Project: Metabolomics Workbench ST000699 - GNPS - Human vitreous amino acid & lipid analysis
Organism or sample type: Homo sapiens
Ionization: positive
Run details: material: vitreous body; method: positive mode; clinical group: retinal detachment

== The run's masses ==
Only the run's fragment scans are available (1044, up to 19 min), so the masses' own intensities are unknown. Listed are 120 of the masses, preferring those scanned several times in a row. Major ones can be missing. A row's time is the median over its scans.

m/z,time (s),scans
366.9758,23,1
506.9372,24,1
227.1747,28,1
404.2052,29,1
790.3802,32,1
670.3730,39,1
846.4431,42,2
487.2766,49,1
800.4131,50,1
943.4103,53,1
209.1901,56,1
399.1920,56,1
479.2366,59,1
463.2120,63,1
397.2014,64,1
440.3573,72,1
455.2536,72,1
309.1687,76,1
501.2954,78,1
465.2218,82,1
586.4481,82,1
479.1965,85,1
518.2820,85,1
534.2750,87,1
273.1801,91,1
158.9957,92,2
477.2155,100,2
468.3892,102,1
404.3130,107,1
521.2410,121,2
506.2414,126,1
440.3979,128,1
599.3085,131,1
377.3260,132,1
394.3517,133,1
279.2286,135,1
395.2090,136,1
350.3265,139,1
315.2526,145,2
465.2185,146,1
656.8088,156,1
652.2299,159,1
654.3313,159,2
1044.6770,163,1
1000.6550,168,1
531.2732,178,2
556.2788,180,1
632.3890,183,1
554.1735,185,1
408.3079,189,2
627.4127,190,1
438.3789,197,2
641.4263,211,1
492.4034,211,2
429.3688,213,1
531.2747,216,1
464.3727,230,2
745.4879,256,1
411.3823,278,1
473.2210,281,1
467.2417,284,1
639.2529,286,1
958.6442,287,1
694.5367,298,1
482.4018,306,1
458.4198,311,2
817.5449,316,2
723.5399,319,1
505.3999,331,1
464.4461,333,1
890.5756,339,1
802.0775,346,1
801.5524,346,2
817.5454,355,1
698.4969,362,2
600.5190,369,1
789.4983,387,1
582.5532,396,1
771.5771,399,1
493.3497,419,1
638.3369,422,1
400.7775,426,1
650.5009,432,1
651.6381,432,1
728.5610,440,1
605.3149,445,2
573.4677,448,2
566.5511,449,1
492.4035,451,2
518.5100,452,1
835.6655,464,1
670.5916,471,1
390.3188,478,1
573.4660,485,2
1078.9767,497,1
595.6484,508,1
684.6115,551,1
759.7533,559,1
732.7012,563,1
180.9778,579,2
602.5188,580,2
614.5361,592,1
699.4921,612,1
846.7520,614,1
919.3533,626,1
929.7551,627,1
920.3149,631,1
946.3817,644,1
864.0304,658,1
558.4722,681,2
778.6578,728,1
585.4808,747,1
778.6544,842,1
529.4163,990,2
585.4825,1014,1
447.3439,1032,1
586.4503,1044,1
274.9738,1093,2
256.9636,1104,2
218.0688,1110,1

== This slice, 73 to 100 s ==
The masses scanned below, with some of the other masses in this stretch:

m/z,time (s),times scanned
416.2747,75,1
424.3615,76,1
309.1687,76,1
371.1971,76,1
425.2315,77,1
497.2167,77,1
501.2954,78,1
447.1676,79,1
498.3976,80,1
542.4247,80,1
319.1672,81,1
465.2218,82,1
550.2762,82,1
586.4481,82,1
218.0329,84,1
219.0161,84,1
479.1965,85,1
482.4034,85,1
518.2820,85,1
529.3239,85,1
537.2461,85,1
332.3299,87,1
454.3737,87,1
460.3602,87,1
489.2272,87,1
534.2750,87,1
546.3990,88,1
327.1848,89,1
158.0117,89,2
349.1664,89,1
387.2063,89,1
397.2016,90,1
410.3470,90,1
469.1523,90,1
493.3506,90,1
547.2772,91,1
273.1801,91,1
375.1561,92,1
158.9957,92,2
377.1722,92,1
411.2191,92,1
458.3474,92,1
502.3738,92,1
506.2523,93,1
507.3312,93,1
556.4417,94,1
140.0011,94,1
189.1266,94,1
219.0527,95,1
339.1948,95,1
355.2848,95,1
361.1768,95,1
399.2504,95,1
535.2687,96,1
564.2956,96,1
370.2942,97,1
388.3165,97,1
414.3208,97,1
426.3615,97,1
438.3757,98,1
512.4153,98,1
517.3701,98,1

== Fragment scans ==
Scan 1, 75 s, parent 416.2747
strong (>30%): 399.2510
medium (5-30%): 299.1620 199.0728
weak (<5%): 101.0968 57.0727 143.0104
Tentative composition C18H43NO7P+. Another ion of the same compound would help confirm this. Confidence 0.54.
Fragment ions: 399.2510 C18H40O7P+ loss of NH3; 299.1620 C12H28O6P+ loss of C6H15NO; 199.0728 C6H16O5P+

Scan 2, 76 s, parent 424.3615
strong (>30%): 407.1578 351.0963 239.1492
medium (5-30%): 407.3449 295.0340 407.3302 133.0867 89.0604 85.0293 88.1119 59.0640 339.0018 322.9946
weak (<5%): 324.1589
Tentative composition C22H50NO6+.

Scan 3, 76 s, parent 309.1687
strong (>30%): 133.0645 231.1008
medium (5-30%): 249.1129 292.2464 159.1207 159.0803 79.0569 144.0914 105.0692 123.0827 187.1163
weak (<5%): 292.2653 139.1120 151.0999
C17H25O5+; most likely C17H24O5 as [M+H]+. No structure assigned. Confidence 0.83.
Fragment ions: 249.1129 C14H17O4+ loss of C3H8O; 231.1008 C14H15O3+; 159.0803 C11H11O+ loss of C6H14O4; 133.0645 C9H9O+ loss of C8H16O4; 105.0692 C8H9+

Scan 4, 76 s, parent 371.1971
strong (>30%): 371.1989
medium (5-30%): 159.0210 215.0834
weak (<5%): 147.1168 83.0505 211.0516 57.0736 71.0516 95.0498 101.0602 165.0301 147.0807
Reads as metal adduct ion. Confidence 0.51.

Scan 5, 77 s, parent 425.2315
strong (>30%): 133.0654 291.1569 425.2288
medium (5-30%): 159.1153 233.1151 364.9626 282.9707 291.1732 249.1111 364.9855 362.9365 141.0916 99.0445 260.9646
Tentative composition C26H33O5+. A better scan would help confirm this.

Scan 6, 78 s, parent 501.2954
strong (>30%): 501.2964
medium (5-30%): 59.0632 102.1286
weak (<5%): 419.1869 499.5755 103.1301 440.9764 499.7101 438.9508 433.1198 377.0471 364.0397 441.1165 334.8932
Tentative composition C28H41N2O6+. Another ion of the same compound would help confirm this.

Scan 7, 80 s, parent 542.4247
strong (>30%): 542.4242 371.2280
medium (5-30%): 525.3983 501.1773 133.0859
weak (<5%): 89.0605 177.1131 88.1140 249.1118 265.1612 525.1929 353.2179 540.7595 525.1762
Tentative composition C27H60NO9+. Confidence 0.70. Class: Organooxygen compounds.
Fragment ions: 542.4242 C27H60NO9+ precursor; 525.3983 C27H57O9+ loss of NH3; 371.2280 C16H35O9+ loss of C11H25N; 177.1131 C8H17O4+; 133.0859 C6H13O3+; 89.0605 C4H9O2+
Possible structures for C27H56O9 [M+NH4]+ (probability): CCCCCCCCCCCOCCOCCOCCOCCOCCOCCOCCOCCO 20%; CCCCCCCCCC(C)OCCOCCOCCOCCOCCOCCOCCOCCO (in silico) 6%; not listed 74%

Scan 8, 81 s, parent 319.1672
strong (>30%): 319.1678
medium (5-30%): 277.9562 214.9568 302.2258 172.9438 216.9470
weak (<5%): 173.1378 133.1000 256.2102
Composition C20H24NaO2+; not identified further. Another ion of the same compound would help confirm this.

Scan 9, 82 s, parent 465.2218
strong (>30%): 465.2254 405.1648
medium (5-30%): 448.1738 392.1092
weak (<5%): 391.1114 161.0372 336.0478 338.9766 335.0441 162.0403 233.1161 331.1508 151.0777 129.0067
Tentative composition C26H34NaO6+. Another ion of the same compound would help confirm this. Confidence 0.80.
Fragment ions: 465.2254 C26H34NaO6+ precursor; 405.1648 C23H26NaO5+ loss of C3H8O

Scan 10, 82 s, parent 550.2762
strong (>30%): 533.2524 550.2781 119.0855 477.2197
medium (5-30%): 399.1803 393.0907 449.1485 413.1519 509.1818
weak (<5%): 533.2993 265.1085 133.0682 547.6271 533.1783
Mass differences fit NH3 to 533.2524. Low-mass fragments fit 119.0855 C9H11+. Formula candidates: C27H40N3O9+ 0.38. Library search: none.

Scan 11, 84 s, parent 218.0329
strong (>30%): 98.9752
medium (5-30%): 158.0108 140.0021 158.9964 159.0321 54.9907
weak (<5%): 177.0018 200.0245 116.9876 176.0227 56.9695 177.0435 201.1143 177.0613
Probably not a sample metabolite as such: calcium adduct ion, CaC6H12NO5+. Confidence 0.62.

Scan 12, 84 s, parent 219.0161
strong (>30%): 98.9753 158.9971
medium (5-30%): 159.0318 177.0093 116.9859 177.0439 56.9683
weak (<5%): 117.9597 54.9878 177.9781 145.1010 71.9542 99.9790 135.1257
Reads as metal adduct ion. Confidence 0.66.

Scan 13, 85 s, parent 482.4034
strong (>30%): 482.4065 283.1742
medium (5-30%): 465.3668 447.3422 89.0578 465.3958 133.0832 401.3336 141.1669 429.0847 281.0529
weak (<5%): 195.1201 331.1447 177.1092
Composition C25H56NO7+; not identified further. A better scan would help confirm this.

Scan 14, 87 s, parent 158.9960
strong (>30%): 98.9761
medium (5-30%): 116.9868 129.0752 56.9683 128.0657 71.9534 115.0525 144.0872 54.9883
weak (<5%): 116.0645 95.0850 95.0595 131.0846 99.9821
Reads as inorganic or metal-containing ion. Confidence 0.80.

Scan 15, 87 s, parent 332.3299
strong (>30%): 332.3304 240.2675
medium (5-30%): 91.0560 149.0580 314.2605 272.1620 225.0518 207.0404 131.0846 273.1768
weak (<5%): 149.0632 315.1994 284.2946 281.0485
[M]+ of C23H42N: Benzyl-dimethyl-tetradecylammonium, CCCCCCCCCCCCCC[N+](C)(C)Cc1ccccc1, or an isomer much like it.

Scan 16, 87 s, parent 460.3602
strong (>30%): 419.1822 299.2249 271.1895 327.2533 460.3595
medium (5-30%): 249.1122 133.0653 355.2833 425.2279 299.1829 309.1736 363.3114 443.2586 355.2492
Tentative composition C25H50NO6+. A better scan would help confirm this.

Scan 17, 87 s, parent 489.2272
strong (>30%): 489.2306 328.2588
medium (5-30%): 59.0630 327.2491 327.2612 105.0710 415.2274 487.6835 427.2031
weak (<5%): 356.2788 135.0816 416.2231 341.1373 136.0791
Mass differences fit C2H2O3 to 415.2274. Low-mass fragments fit 135.0816 C9H11O+, 105.0710 C8H9+. No confident formula. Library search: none.

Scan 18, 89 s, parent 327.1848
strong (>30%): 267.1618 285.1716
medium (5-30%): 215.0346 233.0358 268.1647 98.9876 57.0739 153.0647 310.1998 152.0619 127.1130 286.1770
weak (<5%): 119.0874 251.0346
Reads as metal adduct ion. Confidence 0.59.

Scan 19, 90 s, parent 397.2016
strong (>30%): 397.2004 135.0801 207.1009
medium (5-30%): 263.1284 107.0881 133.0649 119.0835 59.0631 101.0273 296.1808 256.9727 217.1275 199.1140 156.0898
No confident formula. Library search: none.

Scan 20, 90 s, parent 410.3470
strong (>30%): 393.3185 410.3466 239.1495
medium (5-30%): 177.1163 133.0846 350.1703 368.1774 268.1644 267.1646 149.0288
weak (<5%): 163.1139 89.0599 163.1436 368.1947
C21H48NO6+; most likely C21H44O6 as [M+NH4]+. No structure assigned. A better scan would help confirm this. Confidence 0.92.
Fragment ions: 410.3466 C21H48NO6+ precursor; 393.3185 C21H45O6+ loss of NH3; 239.1495 C10H23O6+ loss of C11H25N
Possible structures for C21H44O6 [M+NH4]+ (probability): 2-[2-[2-[2-(2-undecoxyethoxy)ethoxy]ethoxy]ethoxy]ethanol, CCCCCCCCCCCOCCOCCOCCOCCOCCO 34%; CCCCCCC(C)CCCOCCOCCOCCOCCOCCO 9%; CCCCCCCC(C)CCOCCOCCOCCOCCOCCO 9%; CC(C)CCCCCCCCOCCOCCOCCOCCOCCO 4%; CCCCC(CC)CCCCOCCOCCOCCOCCOCCO 3%; not listed 41%

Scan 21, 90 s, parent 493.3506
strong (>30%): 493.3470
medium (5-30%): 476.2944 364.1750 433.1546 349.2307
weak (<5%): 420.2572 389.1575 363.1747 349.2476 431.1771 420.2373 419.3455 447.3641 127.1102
Composition C27H50NaO6+; not identified further. A better scan would help confirm this.

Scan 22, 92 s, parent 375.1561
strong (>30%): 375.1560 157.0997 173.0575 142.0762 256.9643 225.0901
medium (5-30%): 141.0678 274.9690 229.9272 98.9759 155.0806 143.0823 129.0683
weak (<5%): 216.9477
C22H24NaO4+; most likely C22H24O4 as [M+Na]+. No structure assigned. Confidence 0.76.
Fragment ions: 375.1560 C22H24NaO4+ precursor; 173.0575 C9H10NaO2+

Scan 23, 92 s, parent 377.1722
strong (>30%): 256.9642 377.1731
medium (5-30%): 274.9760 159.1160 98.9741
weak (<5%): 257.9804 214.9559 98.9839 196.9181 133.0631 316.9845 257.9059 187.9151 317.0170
Composition C22H26NaO4+; not identified further. Another ion of the same compound would help confirm this. Much of the strong signal is not assigned to this ion.

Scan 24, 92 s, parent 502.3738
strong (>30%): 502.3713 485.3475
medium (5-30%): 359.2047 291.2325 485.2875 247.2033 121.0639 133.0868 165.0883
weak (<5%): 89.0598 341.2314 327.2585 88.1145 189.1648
C27H52NO7+; most likely C27H48O7 as [M+NH4]+. No structure assigned. Confidence 0.87. Class: Benzene and substituted derivatives.
Fragment ions: 502.3713 C27H52NO7+ precursor; 485.3475 C27H49O7+ loss of NH3; 359.2047 C18H31O7+ loss of C9H21N; 341.2314 C19H33O5+ loss of C8H19NO2; 189.1648 C14H21+; 121.0639 C8H9O+
Possible structures for C27H48O7 [M+NH4]+ (probability): CCCCCCC(C)(C)c1ccc(OCCOCCOCCOCCOCCOCCO)cc1 13%; CCCCCCCCCc1ccc(OCCOCCOCCOCCOCCOCCO)cc1 12%; not listed 75%

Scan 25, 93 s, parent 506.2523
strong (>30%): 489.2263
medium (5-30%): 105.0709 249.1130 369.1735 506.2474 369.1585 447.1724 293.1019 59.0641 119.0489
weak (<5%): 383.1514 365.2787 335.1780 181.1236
Tentative composition C30H36NO6+. Confidence 0.57.
Fragment ions: 489.2263 C30H33O6+ loss of NH3; 293.1019 C15H17O6+; 249.1130 C14H17O4+; 119.0489 C8H7O+; 105.0709 C8H9+

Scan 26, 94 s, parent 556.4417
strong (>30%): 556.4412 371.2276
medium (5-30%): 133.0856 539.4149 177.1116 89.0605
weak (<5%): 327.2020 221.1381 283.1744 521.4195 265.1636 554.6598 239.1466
Likely Octaethylene glycol monododecyl ether, CCCCCCCCCCCCOCCOCCOCCOCCOCCOCCOCCOCCO or a close isomer (C28H58O9, [M+NH4]+). Confidence 0.71. Class: Organooxygen compounds.
Fragment ions: 556.4412 C28H62NO9+ precursor; 539.4149 C28H59O9+ loss of NH3; 371.2276 C16H35O9+ loss of C12H27N; 327.2020 C14H31O8+; 221.1381 C10H21O5+; 177.1116 C8H17O4+; 133.0856 C6H13O3+; 89.0605 C4H9O2+

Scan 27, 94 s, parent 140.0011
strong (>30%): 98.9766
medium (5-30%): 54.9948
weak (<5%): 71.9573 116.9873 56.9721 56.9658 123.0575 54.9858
Reads as inorganic or metal-containing ion. Confidence 0.80.

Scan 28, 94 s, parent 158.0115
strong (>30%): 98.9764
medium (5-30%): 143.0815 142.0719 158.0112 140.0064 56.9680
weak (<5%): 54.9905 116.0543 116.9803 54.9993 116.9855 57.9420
Reads as inorganic or metal-containing ion. Confidence 0.80.

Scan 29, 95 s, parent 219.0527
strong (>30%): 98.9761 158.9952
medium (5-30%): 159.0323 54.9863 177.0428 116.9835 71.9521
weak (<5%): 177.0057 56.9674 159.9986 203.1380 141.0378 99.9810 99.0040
Reads as metal adduct ion. Confidence 0.60.

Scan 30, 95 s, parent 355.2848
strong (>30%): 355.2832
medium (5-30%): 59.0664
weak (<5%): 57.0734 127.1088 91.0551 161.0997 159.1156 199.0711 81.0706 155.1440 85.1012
Tentative composition C21H39O4+. The call may need more than this one scan.

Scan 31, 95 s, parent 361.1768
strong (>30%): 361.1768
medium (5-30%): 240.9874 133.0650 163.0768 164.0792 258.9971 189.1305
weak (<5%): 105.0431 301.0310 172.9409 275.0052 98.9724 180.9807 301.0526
Composition C22H26NaO3+; not identified further. Another ion of the same compound would help confirm this.

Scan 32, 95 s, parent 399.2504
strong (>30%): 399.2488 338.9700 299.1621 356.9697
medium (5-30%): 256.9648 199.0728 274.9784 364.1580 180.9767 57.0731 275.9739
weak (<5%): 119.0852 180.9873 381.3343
Tentative composition C18H40O7P+. Much of the strong signal is not assigned to this ion.

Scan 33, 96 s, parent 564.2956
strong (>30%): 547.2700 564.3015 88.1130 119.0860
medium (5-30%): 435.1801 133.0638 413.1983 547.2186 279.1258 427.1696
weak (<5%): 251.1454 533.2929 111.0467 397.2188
Mass differences fit NH3 to 547.2700. Low-mass fragments fit 119.0860 C9H11+, 88.1130 C5H14N+. No confident formula. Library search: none.

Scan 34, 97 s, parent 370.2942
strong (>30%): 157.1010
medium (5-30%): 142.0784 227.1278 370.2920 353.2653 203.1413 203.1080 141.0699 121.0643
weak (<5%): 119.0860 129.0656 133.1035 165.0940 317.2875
Tentative composition C21H40NO4+. Confidence 0.59.
Fragment ions: 370.2920 C21H40NO4+ precursor; 227.1278 C12H19O4+ loss of C9H21N; 203.1080 C13H15O2+; 157.1010 C12H13+; 141.0699 C11H9+; 121.0643 C8H9O+; 119.0860 C9H11+
Possible structures for C21H36O4 [M+NH4]+ (probability): 2-[2-[2-(4-nonylphenoxy)ethoxy]ethoxy]ethanol, CCCCCCCCCc1ccc(OCCOCCOCCO)cc1 21%; CCCCCCC(C)(C)c1ccc(OCCOCCOCCO)cc1 4%; not listed 75%

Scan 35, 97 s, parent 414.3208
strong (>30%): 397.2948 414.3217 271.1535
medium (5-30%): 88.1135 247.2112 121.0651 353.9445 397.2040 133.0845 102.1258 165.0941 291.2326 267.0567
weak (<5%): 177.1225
C23H44NO5+; most likely C23H40O5 as [M+NH4]+. No structure assigned. A better scan would help confirm this. Confidence 0.91.
Fragment ions: 414.3217 C23H44NO5+ precursor; 397.2948 C23H41O5+ loss of NH3; 271.1535 C14H23O5+ loss of C9H21N; 121.0651 C8H9O+
Possible structures for C23H40O5 [M+NH4]+ (probability): CCCCCCC(C)(C)c1ccc(OCCOCCOCCOCCO)cc1 37%; nonoxynol 4, CCCCCCCCCc1ccc(OCCOCCOCCOCCO)cc1 9%; not listed 54%

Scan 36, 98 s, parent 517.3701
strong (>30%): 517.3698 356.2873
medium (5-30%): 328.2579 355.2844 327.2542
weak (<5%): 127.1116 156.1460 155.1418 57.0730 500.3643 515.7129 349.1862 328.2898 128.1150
Composition C26H54NaO8+; not identified further. Another ion of the same compound would help confirm this.

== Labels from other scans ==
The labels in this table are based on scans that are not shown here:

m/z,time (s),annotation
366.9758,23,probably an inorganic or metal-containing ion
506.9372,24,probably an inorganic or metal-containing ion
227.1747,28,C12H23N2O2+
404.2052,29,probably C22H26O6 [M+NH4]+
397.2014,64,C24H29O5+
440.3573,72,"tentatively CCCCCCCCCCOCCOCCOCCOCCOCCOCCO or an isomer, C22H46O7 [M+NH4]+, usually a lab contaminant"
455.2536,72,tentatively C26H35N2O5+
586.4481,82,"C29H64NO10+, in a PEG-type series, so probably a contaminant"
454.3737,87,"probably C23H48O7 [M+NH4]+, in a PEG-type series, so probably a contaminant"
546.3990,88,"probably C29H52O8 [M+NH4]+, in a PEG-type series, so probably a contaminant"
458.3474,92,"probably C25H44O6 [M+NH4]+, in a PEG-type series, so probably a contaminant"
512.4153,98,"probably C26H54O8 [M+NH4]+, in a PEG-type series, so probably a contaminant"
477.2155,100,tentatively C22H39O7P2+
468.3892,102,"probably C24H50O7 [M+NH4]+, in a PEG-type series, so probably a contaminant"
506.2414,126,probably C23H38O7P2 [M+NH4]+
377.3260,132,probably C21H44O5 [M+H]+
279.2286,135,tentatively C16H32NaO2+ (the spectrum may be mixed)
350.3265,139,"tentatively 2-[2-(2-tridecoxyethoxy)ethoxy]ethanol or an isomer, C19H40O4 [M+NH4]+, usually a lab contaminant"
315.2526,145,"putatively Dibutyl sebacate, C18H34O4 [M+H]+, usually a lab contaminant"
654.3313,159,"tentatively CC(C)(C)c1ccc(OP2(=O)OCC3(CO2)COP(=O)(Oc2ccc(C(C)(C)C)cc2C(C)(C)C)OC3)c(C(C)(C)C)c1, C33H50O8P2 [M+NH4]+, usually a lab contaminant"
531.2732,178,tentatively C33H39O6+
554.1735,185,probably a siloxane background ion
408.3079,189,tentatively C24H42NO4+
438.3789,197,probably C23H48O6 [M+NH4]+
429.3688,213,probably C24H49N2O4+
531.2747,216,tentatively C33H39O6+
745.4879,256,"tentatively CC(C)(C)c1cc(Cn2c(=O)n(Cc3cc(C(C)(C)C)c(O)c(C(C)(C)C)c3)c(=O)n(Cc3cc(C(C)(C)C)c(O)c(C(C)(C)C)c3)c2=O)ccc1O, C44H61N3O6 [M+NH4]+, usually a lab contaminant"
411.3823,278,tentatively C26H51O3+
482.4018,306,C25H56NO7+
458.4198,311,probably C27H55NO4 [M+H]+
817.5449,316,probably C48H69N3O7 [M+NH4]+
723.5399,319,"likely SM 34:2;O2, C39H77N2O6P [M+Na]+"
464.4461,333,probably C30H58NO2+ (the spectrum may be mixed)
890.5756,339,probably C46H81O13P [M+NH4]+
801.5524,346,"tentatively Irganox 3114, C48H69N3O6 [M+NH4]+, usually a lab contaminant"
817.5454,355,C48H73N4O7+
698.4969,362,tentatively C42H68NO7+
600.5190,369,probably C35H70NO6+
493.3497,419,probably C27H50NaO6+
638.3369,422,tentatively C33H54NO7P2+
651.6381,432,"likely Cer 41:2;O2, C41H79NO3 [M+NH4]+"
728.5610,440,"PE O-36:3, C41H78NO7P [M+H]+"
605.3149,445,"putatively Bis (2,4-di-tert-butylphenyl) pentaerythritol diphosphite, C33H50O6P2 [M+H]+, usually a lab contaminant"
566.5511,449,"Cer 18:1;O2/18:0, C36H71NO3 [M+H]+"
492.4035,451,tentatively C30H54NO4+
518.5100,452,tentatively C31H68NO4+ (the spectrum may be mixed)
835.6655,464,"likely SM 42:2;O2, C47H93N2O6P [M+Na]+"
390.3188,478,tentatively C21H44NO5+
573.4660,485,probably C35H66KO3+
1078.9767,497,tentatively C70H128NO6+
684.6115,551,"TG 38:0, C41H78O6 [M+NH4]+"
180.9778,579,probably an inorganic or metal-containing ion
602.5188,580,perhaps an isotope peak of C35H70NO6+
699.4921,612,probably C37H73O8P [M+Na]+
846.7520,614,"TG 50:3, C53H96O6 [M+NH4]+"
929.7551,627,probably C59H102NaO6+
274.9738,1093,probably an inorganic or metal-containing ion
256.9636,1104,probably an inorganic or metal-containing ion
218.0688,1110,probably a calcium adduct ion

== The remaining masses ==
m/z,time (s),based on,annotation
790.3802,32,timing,probably [2M+NH4]+ of the molecule that gives 404.2052 (C22H26O6)
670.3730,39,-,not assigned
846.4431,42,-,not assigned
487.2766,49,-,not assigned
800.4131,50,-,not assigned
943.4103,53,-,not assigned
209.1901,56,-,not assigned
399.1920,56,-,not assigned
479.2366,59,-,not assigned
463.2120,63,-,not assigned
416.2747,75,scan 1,tentatively C18H43NO7P+
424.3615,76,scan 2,"tentatively C22H50NO6+, in a PEG-type series, so probably a contaminant"
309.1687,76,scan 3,probably C17H24O5 [M+H]+
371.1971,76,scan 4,probably a metal adduct ion
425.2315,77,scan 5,tentatively C26H33O5+
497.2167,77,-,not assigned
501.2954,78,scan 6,tentatively C28H41N2O6+
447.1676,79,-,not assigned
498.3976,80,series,"likely a PEG-type polymer or detergent, one of a series with steps of C2H4O"
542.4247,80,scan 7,"tentatively C27H60NO9+, in a PEG-type series, so probably a contaminant"
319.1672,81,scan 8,probably C20H24NaO2+
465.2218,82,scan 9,tentatively C26H34NaO6+
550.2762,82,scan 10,not assigned
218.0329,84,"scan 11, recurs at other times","probably a calcium adduct ion (perhaps background, or a peak's tail)"
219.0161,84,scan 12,probably a metal adduct ion
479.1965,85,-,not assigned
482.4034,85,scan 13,"probably C25H56NO7+, in a PEG-type series, so probably a contaminant"
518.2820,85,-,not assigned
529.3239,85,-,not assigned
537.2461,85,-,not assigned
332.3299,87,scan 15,"likely Benzyl-dimethyl-tetradecylammonium or an isomer, C23H42N [M]+, usually a lab contaminant"
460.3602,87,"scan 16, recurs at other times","tentatively C25H50NO6+ (perhaps background, or a peak's tail)"
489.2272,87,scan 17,not assigned
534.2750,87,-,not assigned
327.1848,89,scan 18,probably a metal adduct ion
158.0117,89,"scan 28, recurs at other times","probably an inorganic or metal-containing ion (perhaps background, or a peak's tail)"
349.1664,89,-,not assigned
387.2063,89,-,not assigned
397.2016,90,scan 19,not assigned
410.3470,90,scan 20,"probably C21H44O6 [M+NH4]+, in a PEG-type series, so probably a contaminant"
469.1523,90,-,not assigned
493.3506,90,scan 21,probably C27H50NaO6+
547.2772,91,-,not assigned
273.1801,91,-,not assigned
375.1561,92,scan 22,probably C22H24O4 [M+Na]+
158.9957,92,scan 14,probably an inorganic or metal-containing ion
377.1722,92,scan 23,probably C22H26NaO4+ (the spectrum may be mixed)
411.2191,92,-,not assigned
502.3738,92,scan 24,"probably C27H48O7 [M+NH4]+, in a PEG-type series, so probably a contaminant"
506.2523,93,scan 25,tentatively C30H36NO6+
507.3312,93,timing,"probably [M+Na]+ of the molecule that gives 502.3738 (C27H48O7), in a PEG-type series, so probably a contaminant"
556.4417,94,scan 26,"likely Octaethylene glycol monododecyl ether or an isomer, C28H58O9 [M+NH4]+, usually a lab contaminant"
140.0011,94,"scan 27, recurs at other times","probably an inorganic or metal-containing ion (perhaps background, or a peak's tail)"
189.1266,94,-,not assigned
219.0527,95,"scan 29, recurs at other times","probably a metal adduct ion (perhaps background, or a peak's tail)"
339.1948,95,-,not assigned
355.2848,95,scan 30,tentatively C21H39O4+
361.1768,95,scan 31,probably C22H26NaO3+
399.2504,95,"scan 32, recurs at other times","tentatively C18H40O7P+ (the spectrum may be mixed) (perhaps background, or a peak's tail)"
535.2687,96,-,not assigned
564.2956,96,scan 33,not assigned
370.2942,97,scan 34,"tentatively C21H40NO4+, in a PEG-type series, so probably a contaminant"
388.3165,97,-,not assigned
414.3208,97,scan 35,"probably C23H40O5 [M+NH4]+, in a PEG-type series, so probably a contaminant"
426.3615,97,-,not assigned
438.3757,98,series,"likely a PEG-type polymer or detergent, one of a series with steps of C2H4O"
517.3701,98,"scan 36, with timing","probably [M+Na]+ of the molecule that gives 512.4153 (C26H54O8), in a PEG-type series, so probably a contaminant"
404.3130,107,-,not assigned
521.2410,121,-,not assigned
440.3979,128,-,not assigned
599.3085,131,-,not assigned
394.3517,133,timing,probably [M+NH4]+ of the molecule that gives 377.3260 (C21H44O5)
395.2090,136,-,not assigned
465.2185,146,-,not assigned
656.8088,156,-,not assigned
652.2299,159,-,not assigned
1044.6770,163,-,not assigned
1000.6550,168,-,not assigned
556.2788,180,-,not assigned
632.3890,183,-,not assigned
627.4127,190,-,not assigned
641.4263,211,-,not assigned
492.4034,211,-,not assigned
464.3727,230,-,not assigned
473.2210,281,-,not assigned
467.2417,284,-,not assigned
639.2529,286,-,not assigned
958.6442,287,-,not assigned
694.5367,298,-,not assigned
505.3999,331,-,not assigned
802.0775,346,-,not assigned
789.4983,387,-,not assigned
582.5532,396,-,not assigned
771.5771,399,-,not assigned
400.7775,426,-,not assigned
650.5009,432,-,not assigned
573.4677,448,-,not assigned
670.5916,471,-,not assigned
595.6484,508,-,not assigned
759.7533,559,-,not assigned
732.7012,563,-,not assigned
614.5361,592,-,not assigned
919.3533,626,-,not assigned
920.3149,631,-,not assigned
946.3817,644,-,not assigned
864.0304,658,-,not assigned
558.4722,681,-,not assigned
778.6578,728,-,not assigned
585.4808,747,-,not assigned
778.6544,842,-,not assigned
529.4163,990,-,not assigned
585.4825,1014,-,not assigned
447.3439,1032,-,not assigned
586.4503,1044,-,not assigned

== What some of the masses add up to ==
- At 29 s, 2 masses probably come from one molecule, C22H26O6: 404.2052 [M+NH4]+ and 790.3802 [2M+NH4]+.
- At 92 s, 2 masses probably come from one molecule, C27H48O7, in a PEG-type series, so probably a contaminant: 502.3738 [M+NH4]+ and 507.3312 [M+Na]+.
- At 98 s, 2 masses probably come from one molecule, C26H54O8, in a PEG-type series, so probably a contaminant: 512.4153 [M+NH4]+ and 517.3701 [M+Na]+.
- At 132 s, 2 masses probably come from one molecule, C21H44O5: 377.3260 [M+H]+ and 394.3517 [M+NH4]+.